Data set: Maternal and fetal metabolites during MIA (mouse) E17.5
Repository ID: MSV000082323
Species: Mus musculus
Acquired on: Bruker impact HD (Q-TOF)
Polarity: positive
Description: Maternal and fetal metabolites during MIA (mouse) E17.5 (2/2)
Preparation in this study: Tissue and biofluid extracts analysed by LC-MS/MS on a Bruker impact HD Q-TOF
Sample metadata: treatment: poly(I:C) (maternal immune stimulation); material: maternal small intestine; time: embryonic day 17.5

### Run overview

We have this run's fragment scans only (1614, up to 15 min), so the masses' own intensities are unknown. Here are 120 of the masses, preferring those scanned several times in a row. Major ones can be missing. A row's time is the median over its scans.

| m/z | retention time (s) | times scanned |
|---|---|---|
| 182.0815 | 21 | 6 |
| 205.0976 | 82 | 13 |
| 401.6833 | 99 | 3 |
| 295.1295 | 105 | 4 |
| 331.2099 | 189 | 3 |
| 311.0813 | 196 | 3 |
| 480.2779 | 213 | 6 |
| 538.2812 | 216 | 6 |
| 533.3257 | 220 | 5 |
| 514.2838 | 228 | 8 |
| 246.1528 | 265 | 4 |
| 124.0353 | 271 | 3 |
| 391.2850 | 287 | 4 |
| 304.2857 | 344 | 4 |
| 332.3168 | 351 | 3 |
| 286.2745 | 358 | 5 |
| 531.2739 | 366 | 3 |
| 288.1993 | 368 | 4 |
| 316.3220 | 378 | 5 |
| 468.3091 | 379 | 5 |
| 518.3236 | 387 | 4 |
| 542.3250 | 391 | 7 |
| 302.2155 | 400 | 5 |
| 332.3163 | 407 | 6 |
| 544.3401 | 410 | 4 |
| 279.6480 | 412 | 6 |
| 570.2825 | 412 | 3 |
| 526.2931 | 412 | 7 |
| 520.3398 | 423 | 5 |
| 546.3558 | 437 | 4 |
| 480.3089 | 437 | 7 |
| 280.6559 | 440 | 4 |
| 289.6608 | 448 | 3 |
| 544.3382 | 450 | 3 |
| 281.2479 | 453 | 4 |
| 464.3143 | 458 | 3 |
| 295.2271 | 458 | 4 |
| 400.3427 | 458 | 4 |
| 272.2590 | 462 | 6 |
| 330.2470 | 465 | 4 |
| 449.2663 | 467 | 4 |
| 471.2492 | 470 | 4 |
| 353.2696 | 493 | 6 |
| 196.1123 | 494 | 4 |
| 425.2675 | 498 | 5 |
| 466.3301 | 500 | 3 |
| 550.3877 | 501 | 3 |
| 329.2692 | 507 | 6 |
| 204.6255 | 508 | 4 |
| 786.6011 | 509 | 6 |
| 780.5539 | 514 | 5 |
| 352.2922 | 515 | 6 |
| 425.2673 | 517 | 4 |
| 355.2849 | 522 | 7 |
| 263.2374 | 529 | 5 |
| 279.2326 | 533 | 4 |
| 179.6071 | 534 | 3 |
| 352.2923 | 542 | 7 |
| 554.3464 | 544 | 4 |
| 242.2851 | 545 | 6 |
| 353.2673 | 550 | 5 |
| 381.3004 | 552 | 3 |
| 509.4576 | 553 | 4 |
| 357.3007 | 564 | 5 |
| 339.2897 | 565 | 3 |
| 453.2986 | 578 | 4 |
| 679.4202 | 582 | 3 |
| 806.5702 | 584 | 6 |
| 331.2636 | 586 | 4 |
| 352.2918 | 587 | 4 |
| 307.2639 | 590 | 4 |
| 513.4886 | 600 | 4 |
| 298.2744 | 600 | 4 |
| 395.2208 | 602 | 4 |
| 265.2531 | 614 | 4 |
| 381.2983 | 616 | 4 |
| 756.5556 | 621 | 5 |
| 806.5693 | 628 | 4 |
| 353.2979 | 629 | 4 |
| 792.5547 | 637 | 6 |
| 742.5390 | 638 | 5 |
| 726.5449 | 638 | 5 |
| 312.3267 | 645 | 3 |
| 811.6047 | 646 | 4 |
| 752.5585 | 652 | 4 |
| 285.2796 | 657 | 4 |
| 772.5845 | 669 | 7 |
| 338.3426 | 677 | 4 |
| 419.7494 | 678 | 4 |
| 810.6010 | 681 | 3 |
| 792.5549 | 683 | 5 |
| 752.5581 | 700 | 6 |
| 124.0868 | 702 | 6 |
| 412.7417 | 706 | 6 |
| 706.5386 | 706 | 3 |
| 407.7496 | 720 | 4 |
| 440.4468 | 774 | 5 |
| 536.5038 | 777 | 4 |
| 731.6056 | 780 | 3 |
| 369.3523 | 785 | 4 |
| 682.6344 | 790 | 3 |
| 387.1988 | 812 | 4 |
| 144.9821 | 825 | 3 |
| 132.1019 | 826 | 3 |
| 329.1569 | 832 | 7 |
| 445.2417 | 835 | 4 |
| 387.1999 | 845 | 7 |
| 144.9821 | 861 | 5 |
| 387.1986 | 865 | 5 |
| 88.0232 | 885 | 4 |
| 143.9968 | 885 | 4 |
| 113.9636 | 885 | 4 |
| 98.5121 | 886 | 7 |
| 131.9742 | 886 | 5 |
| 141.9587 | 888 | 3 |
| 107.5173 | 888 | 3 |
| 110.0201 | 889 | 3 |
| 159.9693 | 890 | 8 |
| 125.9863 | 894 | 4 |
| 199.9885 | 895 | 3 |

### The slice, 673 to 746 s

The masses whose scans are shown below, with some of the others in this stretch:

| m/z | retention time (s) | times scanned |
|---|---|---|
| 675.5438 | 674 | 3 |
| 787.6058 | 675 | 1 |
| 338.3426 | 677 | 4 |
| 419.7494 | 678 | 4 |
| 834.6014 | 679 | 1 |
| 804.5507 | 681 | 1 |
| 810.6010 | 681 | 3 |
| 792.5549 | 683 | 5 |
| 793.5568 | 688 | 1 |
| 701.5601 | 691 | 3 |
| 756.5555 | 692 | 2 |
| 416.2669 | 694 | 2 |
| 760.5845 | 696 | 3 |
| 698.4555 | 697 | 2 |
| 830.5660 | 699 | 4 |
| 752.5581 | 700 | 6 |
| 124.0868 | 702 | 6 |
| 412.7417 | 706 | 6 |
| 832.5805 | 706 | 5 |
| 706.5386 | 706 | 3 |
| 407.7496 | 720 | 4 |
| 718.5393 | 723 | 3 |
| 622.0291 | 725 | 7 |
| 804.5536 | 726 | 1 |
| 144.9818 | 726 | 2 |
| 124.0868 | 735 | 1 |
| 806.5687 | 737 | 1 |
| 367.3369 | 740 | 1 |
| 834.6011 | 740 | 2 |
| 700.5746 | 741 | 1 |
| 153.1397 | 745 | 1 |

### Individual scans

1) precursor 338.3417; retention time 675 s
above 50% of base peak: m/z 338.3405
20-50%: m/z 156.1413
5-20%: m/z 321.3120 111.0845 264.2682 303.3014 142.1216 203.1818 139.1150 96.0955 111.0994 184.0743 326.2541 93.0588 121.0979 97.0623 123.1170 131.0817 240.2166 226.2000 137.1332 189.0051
By mass alone: 137.1332 C10H17+, 131.0817 C5H11N2O2+, 123.1170 C9H15+. Formula: undetermined. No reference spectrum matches.

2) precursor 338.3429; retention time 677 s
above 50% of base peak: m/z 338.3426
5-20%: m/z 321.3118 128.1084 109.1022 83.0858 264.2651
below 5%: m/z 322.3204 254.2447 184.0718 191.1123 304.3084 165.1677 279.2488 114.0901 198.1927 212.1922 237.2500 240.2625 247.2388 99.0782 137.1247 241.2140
By mass alone: 83.0858 C6H11+. Formula: undetermined. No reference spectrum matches.

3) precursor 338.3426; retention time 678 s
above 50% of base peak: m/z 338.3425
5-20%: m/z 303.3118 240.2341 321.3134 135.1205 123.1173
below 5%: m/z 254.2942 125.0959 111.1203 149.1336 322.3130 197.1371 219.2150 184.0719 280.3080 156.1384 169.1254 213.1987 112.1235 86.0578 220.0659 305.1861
Ion formula C22H44NO+; adduct and structure open. A better scan would help confirm this.

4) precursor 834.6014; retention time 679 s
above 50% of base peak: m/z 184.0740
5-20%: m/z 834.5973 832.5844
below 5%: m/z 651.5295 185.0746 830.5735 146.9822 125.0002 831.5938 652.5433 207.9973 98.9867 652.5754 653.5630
Lipid PC 40:6 (C48H84NO8P, [M+H]+); chains and positions are not fixed.
Annotated peaks:
- 184.0740 C5H15NO4P+
- 834.5973 C48H85NO8P+ (precursor)

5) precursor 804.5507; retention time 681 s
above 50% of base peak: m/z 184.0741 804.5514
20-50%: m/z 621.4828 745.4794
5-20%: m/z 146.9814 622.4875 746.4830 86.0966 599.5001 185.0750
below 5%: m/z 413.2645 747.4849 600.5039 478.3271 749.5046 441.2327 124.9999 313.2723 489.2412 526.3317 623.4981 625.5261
Ion formula C44H80NNaO8P+; adduct and structure open. Likely class: Glycerophospholipids.
Annotated peaks:
- 86.0966 C5H12N+
- 146.9814 C2H5NaO4P+
- 599.5001 C37H68NaO4+
- 745.4794 C41H71NaO8P+ loss of C3H9N
- 804.5514 C44H80NNaO8P+ (precursor)

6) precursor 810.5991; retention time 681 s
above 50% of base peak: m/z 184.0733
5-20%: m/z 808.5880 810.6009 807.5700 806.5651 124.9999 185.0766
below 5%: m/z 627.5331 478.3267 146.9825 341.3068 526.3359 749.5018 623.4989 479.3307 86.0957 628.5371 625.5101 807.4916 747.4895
[M+H]+ of PC 38:4, C46H84NO8P (rule-based lipid annotation).
Annotated peaks:
- 124.9999 C2H6O4P+
- 184.0733 C5H15NO4P+
- 810.6009 C46H85NO8P+ (precursor)

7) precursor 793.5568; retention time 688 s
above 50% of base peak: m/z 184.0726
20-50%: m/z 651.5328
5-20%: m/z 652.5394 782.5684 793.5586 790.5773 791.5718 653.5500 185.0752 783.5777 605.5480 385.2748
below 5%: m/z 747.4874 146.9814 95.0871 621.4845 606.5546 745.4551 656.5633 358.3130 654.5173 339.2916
Ion formula C45H79NO8P+; adduct and structure open. Likely class: Glycerophospholipids. What was isolated is the M+1 isotope of that ion.

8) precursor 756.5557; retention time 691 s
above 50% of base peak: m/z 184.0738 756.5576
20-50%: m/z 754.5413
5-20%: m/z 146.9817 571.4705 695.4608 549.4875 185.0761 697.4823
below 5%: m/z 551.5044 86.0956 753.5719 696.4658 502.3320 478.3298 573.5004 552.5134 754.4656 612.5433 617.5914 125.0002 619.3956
Ion C42H79NO8P+, likely [M+H]+ of C42H78NO8P; structure open. Likely class: Glycerophospholipids.
Annotated peaks:
- 184.0738 C5H15NO4P+
- 549.4875 C35H65O4+
- 571.4705 C37H63O4+
- 697.4823 C39H70O8P+ loss of C3H9N
- 756.5576 C42H79NO8P+ (precursor)

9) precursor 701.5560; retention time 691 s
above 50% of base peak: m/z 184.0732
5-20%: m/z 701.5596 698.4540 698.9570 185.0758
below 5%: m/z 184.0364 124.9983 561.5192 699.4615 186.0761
Ion C39H78N2O6P+, likely [M+H]+ of C39H77N2O6P; structure open. Likely class: Sphingolipids.
Annotated peaks:
- 184.0732 C5H15NO4P+
- 701.5596 C39H78N2O6P+ (precursor)

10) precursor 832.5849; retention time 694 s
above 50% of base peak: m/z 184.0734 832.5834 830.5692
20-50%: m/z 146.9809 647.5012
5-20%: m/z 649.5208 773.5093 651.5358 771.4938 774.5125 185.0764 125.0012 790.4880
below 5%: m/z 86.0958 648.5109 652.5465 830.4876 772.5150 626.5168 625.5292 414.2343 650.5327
Best ion formula, uncertain: C46H84NNaO8P+. Likely class: Glycerophospholipids. A better scan would help confirm this.
Annotated peaks:
- 86.0958 C5H12N+
- 146.9809 C2H5NaO4P+
- 649.5208 C43H69O4+
- 651.5358 C43H71O4+
- 773.5093 C43H75NaO8P+ loss of C3H9N
- 832.5834 C46H84NNaO8P+ (precursor)

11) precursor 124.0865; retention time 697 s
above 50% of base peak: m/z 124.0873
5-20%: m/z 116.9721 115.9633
Best ion formula, uncertain: C6H10N3+. A better scan would help confirm this.

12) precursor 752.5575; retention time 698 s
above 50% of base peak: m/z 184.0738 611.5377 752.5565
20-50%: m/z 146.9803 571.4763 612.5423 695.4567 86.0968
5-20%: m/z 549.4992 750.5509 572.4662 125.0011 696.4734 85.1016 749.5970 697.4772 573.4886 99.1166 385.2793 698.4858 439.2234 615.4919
Best ion formula, uncertain: C43H79NO7P+.
Annotated peaks:
- 85.1016 C6H13+
- 86.0968 C5H12N+
- 99.1166 C7H15+
- 184.0738 C5H15NO4P+
- 439.2234 C23H36O6P+
- 549.4992 C32H70O4P+
- 571.4763 C40H61NO+•
- 572.4662 C36H62NO4+
- 573.4886 C37H65O4+
- 611.5377 C41H71O3+
- 615.4919 C39H68O3P+

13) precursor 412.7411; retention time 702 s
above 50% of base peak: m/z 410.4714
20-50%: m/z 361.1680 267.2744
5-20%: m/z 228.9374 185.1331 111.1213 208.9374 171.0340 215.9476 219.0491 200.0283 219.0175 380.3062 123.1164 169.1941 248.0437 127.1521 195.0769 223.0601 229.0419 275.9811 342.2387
By mass alone: 123.1164 C9H15+. Formula: undetermined. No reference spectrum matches.

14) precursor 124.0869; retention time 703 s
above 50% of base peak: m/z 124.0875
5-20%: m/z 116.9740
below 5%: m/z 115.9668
Ion formula C6H10N3+; adduct and structure open. A better scan would help confirm this.

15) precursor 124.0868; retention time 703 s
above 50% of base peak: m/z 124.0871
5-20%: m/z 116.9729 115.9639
Ion formula C6H10N3+; adduct and structure open. A better scan would help confirm this.

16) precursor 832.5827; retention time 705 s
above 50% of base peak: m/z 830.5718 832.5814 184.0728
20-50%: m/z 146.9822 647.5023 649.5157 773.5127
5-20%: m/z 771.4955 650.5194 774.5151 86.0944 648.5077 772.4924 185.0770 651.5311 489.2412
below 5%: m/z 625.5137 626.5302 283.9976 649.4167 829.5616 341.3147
Best ion formula, uncertain: C48H83NO8P+. A better scan would help confirm this.

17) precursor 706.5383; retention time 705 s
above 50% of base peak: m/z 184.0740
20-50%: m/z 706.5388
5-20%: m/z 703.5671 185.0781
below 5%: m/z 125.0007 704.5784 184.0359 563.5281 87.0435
phosphatidylcholine; PC 30:0; C38H76NO8P; [M+H]+.
Annotated peaks:
- 125.0007 C2H6O4P+
- 184.0740 C5H15NO4P+
- 706.5388 C38H77NO8P+ (precursor)

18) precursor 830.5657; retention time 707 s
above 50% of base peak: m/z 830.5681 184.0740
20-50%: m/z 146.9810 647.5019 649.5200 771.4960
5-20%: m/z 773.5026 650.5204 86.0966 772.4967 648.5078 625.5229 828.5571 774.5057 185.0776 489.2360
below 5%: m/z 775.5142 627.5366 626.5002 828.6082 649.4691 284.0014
Ion formula C46H82NNaO8P+; adduct and structure open. Likely class: Glycerophospholipids.
Annotated peaks:
- 86.0966 C5H12N+
- 146.9810 C2H5NaO4P+
- 489.2360 C25H39NaO6P+
- 627.5366 C41H71O4+
- 649.5200 C43H69O4+
- 771.4960 C43H73NaO8P+ loss of C3H9N
- 830.5681 C46H82NNaO8P+ (precursor)

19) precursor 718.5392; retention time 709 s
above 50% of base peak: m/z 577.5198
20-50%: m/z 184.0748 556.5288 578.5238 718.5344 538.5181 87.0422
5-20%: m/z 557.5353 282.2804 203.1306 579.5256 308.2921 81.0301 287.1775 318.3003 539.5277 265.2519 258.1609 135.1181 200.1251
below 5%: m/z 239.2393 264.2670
Ion formula C39H77NO8P+; adduct and structure open. Likely class: Glycerophospholipids.
Annotated peaks:
- 184.0748 C12H10NO+
- 203.1306 C13H17NO+•
- 265.2519 C18H33O+
- 282.2804 C18H36NO+
- 287.1775 C15H28O3P+
- 318.3003 C18H40NO3+
- 538.5181 C34H68NO3+
- 556.5288 C34H70NO4+
- 577.5198 C37H69O4+
- 718.5344 C39H77NO8P+ (precursor)

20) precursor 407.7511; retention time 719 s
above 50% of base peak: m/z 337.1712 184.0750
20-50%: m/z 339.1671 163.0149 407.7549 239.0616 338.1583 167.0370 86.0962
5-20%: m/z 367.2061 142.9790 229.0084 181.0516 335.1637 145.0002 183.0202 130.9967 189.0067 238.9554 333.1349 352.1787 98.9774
By mass alone: 86.0962 C5H12N+. Formula: undetermined. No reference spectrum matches.

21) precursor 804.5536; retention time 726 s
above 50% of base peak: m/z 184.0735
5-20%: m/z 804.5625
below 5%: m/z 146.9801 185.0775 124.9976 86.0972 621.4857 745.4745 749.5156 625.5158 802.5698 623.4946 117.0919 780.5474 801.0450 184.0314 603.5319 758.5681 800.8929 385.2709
Lipid PC 38:7 (C46H78NO8P, [M+H]+); chains and positions are not fixed.
Annotated peaks:
- 184.0735 C5H15NO4P+
- 804.5625 C46H79NO8P+ (precursor)

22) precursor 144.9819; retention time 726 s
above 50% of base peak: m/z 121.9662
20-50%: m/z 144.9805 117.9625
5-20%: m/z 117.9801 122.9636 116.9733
Best ion formula, uncertain: C2H7ClO3P+. Much of the strong signal is not assigned to this ion.

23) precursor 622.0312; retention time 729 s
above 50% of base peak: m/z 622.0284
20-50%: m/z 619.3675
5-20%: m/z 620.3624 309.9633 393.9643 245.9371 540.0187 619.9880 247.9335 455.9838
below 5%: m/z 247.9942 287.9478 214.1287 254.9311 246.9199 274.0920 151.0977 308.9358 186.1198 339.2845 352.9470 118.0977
By mass alone: 151.0977 C7H11N4+, 118.0977 C4H12N3O+. Formula: undetermined. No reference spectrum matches.

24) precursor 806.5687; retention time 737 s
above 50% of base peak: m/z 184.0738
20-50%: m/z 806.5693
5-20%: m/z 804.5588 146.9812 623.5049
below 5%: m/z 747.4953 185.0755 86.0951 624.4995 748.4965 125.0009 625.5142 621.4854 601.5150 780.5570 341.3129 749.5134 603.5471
Ion C46H81NO8P+, likely [M+H]+ of C46H80NO8P; structure open. Likely class: Glycerophospholipids.
Annotated peaks:
- 184.0738 C5H15NO4P+
- 623.5049 C41H67O4+
- 747.4953 C43H72O8P+ loss of C3H9N
- 806.5693 C46H81NO8P+ (precursor)

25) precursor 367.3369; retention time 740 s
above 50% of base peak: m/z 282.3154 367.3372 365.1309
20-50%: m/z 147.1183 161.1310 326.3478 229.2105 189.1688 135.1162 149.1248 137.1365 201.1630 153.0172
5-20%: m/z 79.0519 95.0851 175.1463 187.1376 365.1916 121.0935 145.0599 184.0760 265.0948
By mass alone: 135.1162 C10H15+, 95.0851 C7H11+. Formula: undetermined. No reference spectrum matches.

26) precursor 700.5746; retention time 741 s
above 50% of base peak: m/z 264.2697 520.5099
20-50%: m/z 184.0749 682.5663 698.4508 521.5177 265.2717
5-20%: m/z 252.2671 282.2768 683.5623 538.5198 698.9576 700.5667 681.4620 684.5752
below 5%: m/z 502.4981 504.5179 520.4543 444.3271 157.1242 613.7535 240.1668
Level 3: HexCer 18:1;O2/16:0 | C40H77NO8 | [M+H]+. Double-bond positions are not determined.
Annotated peaks:
- 264.2697 C18H34N+
- 502.4981 C34H64NO+
- 520.5099 C34H66NO2+
- 538.5198 C34H68NO3+
- 700.5667 C40H78NO8+ (precursor)

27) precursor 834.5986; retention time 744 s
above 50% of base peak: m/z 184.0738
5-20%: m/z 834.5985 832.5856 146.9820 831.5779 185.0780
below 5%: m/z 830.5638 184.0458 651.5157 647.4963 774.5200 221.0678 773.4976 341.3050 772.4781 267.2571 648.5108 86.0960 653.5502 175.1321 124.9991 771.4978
Lipid PC 40:6 (C48H84NO8P, [M+H]+); chains and positions are not fixed.
Annotated peaks:
- 184.0738 C5H15NO4P+
- 834.5985 C48H85NO8P+ (precursor)

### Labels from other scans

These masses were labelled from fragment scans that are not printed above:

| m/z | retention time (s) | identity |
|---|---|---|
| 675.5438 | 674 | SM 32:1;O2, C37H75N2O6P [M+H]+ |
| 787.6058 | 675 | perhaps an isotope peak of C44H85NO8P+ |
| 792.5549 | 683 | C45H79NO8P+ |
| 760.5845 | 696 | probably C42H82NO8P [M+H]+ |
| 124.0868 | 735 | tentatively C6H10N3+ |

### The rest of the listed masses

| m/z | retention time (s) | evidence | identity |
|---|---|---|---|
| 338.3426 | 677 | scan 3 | probably C22H44NO+ |
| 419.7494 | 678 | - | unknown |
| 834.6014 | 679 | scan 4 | PC 40:6, C48H84NO8P [M+H]+ |
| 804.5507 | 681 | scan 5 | C44H80NNaO8P+ |
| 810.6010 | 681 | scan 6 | PC 38:4, C46H84NO8P [M+H]+ |
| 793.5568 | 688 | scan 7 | perhaps an isotope peak of C45H79NO8P+ |
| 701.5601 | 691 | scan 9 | probably C39H77N2O6P [M+H]+ |
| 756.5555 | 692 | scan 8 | probably C42H78NO8P [M+H]+ |
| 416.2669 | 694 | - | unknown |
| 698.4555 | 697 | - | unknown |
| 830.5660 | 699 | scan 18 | C46H82NNaO8P+ |
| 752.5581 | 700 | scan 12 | tentatively C43H79NO7P+ |
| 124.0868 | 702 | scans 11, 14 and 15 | tentatively C6H10N3+ |
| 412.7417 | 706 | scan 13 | unknown |
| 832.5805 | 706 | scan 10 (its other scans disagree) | tentatively C46H84NNaO8P+ |
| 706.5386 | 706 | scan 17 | PC 30:0, C38H76NO8P [M+H]+ |
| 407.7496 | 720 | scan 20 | unknown |
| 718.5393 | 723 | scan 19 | C39H77NO8P+ |
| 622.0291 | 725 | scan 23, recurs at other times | unknown (perhaps background, or a peak's tail) |
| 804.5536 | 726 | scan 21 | PC 38:7, C46H78NO8P [M+H]+ |
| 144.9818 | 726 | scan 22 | tentatively C2H7ClO3P+ (the spectrum may be mixed) |
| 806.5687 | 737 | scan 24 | probably C46H80NO8P [M+H]+ |
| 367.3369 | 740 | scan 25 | unknown |
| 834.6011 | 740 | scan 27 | PC 40:6, C48H84NO8P [M+H]+ |
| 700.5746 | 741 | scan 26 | HexCer 18:1;O2/16:0, C40H77NO8 [M+H]+ |
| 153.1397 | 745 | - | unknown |